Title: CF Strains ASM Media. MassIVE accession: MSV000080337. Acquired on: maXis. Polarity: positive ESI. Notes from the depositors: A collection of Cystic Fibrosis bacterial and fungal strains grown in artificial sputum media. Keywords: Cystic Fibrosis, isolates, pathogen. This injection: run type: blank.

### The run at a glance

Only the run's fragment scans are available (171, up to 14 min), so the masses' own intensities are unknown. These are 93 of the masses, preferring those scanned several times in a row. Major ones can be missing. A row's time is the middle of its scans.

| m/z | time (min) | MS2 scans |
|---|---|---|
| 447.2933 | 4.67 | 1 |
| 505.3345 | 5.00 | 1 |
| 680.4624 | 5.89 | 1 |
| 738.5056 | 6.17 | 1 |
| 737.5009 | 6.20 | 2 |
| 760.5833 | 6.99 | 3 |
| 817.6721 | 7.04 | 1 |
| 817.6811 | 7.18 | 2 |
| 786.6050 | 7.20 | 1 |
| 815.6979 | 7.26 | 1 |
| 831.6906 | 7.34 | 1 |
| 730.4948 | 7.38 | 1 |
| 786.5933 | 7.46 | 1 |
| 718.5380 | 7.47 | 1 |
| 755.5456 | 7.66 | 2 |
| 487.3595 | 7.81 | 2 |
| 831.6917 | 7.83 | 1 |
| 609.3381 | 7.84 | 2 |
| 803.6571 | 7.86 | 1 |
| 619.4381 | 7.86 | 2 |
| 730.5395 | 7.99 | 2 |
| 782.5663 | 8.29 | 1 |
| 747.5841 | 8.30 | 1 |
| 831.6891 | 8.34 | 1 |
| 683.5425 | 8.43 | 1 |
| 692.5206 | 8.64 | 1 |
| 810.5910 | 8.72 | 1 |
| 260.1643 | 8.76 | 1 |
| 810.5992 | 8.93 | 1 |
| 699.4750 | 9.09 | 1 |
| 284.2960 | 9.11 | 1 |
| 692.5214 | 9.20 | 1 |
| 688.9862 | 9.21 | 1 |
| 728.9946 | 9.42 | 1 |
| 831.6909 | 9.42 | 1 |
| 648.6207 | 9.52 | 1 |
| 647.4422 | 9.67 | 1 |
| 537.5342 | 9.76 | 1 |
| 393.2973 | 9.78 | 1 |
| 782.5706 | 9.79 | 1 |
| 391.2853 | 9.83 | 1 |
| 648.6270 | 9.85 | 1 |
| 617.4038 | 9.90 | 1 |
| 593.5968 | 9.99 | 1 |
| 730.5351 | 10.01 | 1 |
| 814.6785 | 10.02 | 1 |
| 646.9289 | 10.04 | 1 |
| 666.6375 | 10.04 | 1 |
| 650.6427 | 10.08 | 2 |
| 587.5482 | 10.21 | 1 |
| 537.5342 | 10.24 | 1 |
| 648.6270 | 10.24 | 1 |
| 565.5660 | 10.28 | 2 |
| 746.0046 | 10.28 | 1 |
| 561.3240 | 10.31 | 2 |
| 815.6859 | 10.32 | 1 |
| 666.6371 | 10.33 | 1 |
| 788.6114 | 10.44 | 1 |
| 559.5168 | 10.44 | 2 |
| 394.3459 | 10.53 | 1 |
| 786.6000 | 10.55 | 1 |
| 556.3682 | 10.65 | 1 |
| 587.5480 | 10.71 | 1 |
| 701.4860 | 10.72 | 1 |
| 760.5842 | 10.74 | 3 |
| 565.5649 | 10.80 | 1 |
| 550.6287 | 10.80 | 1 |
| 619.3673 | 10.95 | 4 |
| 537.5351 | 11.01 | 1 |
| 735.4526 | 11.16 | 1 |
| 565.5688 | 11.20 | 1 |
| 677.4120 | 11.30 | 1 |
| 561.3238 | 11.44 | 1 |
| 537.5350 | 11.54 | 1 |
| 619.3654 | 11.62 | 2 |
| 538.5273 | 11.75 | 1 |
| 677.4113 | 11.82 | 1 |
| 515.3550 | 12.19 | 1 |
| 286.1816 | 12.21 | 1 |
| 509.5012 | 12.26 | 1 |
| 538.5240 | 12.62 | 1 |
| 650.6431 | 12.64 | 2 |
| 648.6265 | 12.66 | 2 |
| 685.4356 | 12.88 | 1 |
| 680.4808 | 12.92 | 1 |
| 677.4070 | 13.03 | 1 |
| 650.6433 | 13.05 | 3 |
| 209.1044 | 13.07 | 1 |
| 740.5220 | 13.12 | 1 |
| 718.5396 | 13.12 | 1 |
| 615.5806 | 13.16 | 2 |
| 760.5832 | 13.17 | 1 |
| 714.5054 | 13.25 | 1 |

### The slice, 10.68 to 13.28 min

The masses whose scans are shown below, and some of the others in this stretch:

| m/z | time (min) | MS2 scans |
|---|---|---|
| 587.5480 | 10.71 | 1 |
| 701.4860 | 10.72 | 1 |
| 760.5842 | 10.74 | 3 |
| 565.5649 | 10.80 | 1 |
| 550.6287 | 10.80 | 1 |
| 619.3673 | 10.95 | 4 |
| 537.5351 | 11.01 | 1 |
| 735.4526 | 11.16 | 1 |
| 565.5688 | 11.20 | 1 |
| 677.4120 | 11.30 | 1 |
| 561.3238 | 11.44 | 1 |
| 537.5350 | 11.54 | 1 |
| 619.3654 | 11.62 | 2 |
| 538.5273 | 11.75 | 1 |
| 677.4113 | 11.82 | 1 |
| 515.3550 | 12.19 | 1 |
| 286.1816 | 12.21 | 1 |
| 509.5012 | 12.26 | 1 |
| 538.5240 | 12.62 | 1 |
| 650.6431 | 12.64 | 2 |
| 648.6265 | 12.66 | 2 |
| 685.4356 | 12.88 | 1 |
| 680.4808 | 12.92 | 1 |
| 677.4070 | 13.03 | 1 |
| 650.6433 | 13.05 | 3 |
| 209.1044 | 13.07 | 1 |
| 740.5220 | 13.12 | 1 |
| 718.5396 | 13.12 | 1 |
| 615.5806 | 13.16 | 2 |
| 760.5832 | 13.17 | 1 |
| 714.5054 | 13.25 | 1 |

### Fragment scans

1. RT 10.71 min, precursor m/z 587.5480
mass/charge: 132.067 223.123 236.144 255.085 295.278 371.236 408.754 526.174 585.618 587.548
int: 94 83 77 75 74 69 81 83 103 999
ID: Tentative composition C36H72N2NaO2+. Another ion of the same compound would help confirm this.

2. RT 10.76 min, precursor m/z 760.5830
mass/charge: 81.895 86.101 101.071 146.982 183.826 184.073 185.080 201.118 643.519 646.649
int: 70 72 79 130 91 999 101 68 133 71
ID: Probably PC 34:1, C42H82NO8P, as [M+H]+.
Assigned peaks: m/z 185.080 C9H13O4+

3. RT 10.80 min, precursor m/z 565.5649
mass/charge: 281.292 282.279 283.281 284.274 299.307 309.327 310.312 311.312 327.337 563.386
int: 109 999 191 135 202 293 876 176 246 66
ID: [M+H]+ of C36H72N2O2; probably N-[2-(hexadecanoylamino)ethyl]octadecanamide, CCCCCCCCCCCCCCCCCC(=O)NCCNC(=O)CCCCCCCCCCCCCCC or a near isomer.
Assigned peaks: m/z 282.279 C18H36NO+; m/z 299.307 C18H39N2O+; m/z 309.327 C20H41N2+; m/z 310.312 C20H40NO+; m/z 327.337 C20H43N2O+

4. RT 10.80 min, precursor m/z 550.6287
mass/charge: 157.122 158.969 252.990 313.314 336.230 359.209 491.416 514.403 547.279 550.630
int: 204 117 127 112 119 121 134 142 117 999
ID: Tentative composition C38H80N+. Much of the strong signal is not assigned to this ion.

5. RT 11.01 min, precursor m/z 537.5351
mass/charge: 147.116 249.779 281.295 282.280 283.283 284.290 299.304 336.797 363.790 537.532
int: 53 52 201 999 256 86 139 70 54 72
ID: Ion C34H69N2O2+, likely [M+H]+ of C34H68N2O2; structure open.
Possible structures for C34H68N2O2 [M+H]+ (probability): N-[2-(hexadecanoylamino)ethyl]hexadecanamide, CCCCCCCCCCCCCCCC(=O)NCCNC(=O)CCCCCCCCCCCCCCC (0.31); 2-hexyl-N-[2-(2-hexyldecanoylamino)ethyl]decanamide, CCCCCCCCC(CCCCCC)C(=O)NCCNC(=O)C(CCCCCC)CCCCCCCC (0.04); none of these (0.65)
Assigned peaks: m/z 147.116 C11H15+; m/z 281.295 C18H37N2+; m/z 282.280 C18H36NO+; m/z 299.304 C18H39N2O+; m/z 537.532 C34H69N2O2+ precursor

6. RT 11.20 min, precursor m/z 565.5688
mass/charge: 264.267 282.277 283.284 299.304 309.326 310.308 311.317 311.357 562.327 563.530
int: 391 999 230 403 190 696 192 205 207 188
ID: Tentative composition C36H73N2O2+. A better scan would help confirm this.

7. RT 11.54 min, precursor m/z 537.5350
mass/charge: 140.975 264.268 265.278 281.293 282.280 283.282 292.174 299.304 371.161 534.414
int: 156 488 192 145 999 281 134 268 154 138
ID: Tentative composition C34H69N2O2+. A better scan would help confirm this.

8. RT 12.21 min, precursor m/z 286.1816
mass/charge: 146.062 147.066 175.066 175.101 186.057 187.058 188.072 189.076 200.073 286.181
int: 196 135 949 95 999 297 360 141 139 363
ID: Probably not a sample metabolite as such: calcium adduct ion, CaC15H29NNa+.

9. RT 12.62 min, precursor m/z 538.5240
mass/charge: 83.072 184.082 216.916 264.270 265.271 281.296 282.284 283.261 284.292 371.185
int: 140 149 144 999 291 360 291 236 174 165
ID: Tentative composition C34H68NO3+. Much of the strong signal is not assigned to this ion.

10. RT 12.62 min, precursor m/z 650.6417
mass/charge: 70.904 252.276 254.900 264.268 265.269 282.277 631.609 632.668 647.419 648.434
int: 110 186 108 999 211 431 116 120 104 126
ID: [M+H]+ of Cer 18:1;O2/24:0, C42H83NO3 (rule-based lipid annotation). Double-bond positions are not determined.
Assigned peaks: m/z 264.268 C18H34N+; m/z 282.277 C18H36NO+

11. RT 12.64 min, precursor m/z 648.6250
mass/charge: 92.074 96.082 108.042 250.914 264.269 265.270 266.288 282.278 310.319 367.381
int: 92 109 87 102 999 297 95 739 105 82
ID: Probably Cer 42:2;O2, C42H81NO3, as [M+H]+.
Assigned peaks: m/z 264.269 C18H34N+; m/z 282.278 C18H36NO+

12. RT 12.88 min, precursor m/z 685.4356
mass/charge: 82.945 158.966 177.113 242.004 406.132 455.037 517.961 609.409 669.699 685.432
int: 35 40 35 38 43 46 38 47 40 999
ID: The ion is C42H63NaO4P+. Another ion of the same compound would help confirm this.

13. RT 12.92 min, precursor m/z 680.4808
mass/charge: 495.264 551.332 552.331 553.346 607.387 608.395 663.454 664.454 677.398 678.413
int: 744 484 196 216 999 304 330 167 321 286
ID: [M+NH4]+ of C42H63O4P; best candidate, uncertain: Tris(2,4-di-tert-butylphenyl)phosphate, CC(C)(C)c1ccc(OP(=O)(Oc2ccc(C(C)(C)C)cc2C(C)(C)C)Oc2ccc(C(C)(C)C)cc2C(C)(C)C)c(C(C)(C)C)c1. Class: Organic phosphoric acids and derivatives.
Possible structures for C42H63O4P [M+NH4]+ (probability): Tris(2,4-di-tert-butylphenyl)phosphate, CC(C)(C)c1ccc(OP(=O)(Oc2ccc(C(C)(C)C)cc2C(C)(C)C)Oc2ccc(C(C)(C)C)cc2C(C)(C)C)c(C(C)(C)C)c1 (0.63); none of these (0.37)
Assigned peaks: m/z 495.264 C30H40O4P+; m/z 551.332 C34H48O4P+; m/z 553.346 C34H50O4P+; m/z 607.387 C38H56O4P+ loss of C4H11N; m/z 663.454 C42H64O4P+ loss of NH3; m/z 664.454 C41H63NO4P+ loss of CH4

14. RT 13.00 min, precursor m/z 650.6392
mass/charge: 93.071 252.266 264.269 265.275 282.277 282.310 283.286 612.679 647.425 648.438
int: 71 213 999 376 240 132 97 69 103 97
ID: Ion C42H84NO3+, likely [M+H]+ of C42H83NO3; structure open. Class: Sphingolipids. A better scan would help confirm this.
Assigned peaks: m/z 93.071 C7H9+; m/z 264.269 C18H34N+; m/z 282.277 C18H36NO+

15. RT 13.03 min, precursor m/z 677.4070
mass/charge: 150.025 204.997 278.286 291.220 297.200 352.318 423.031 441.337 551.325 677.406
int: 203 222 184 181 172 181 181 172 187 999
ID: Unassigned.

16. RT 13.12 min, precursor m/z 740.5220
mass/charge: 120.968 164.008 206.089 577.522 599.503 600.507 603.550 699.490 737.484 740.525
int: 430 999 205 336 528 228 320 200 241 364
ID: The ion is C39H76NNaO8P+. Class: Glycerophospholipids. Another ion of the same compound would help confirm this.
Assigned peaks: m/z 120.968 C2H2O4P+; m/z 164.008 C2H8NNaO4P+; m/z 599.503 C37H68NaO4+; m/z 603.550 C36H76O4P+; m/z 699.490 C37H73NaO8P+ loss of C2H3N; m/z 740.525 C39H76NNaO8P+ precursor

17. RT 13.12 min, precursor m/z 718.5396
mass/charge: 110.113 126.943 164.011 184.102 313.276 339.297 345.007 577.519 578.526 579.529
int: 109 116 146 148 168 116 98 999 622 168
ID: PE 34:1, C39H76NO8P, [M+H]+; phosphatidylethanolamine by its class-specific fragments.
Assigned peaks: m/z 164.011 C4H7NO4P+; m/z 577.519 C37H69O4+; m/z 578.526 C33H73NO4P+

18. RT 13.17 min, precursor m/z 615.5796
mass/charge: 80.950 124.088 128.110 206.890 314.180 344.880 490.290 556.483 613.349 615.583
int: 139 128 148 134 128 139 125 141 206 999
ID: Tentative composition C38H76N2NaO2+. Another ion of the same compound would help confirm this. Much of the strong signal is not assigned to this ion.

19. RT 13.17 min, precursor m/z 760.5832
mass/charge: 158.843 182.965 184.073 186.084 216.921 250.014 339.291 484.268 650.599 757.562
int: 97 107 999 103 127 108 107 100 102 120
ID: [M+H]+ of PC 34:1, C42H82NO8P (rule-based lipid annotation).
Assigned peaks: m/z 339.291 C21H39O3+

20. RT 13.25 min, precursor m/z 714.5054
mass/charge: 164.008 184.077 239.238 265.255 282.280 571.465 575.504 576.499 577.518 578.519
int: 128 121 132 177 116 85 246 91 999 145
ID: Tentative composition C39H73NO8P+. Class: Glycerophospholipids.
Assigned peaks: m/z 239.238 C16H31O+; m/z 265.255 C18H33O+; m/z 282.280 C18H36NO+; m/z 575.504 C37H67O4+; m/z 576.499 C36H66NO4+; m/z 577.518 C37H69O4+

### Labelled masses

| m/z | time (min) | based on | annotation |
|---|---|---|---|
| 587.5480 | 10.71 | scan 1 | tentatively C36H72N2NaO2+ |
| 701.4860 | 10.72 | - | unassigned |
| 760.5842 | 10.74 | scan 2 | likely PC 34:1, C42H82NO8P [M+H]+ |
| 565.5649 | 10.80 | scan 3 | likely N-[2-(hexadecanoylamino)ethyl]octadecanamide or an isomer, C36H72N2O2 [M+H]+, usually a lab contaminant |
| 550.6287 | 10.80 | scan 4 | tentatively C38H80N+ (the spectrum may be mixed) |
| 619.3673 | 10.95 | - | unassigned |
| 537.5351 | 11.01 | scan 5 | probably C34H68N2O2 [M+H]+ |
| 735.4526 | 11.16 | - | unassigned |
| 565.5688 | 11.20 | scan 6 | tentatively C36H73N2O2+ |
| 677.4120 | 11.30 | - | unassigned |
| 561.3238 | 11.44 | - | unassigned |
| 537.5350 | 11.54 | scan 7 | tentatively C34H69N2O2+ |
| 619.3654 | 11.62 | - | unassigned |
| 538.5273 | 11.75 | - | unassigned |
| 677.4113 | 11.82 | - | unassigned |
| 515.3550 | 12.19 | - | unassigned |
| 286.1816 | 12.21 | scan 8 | probably a calcium adduct ion |
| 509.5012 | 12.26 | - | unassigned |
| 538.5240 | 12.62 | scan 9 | tentatively C34H68NO3+ (the spectrum may be mixed) |
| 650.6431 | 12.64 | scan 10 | Cer 18:1;O2/24:0, C42H83NO3 [M+H]+ |
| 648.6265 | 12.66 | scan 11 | likely Cer 42:2;O2, C42H81NO3 [M+H]+ |
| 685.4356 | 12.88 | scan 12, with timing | probably [M+Na]+ of the molecule that gives 680.4808 (tentatively Tris(2,4-di-tert-butylphenyl)phosphate), usually a lab contaminant |
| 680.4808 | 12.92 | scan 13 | tentatively Tris(2,4-di-tert-butylphenyl)phosphate, C42H63O4P [M+NH4]+, usually a lab contaminant |
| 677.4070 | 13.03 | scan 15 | unassigned |
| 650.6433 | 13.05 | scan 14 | probably C42H83NO3 [M+H]+ |
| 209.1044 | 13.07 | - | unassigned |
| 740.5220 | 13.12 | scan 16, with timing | probably [M+Na]+ of the molecule that gives 718.5396 (PE 34:1) |
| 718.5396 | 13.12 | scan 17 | PE 34:1, C39H76NO8P [M+H]+ |
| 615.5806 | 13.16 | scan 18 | tentatively C38H76N2NaO2+ (the spectrum may be mixed) |
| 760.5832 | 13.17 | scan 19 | PC 34:1, C42H82NO8P [M+H]+ |
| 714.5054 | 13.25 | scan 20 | tentatively C39H73NO8P+ |

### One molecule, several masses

- At 12.92 min, 2 masses probably come from one molecule, tentatively Tris(2,4-di-tert-butylphenyl)phosphate (C42H63O4P), usually a lab contaminant: 680.4808 [M+NH4]+ and 685.4356 [M+Na]+.
- At 13.12 min, 2 masses probably come from one molecule, PE 34:1 (C39H76NO8P): 718.5396 [M+H]+ and 740.5220 [M+Na]+.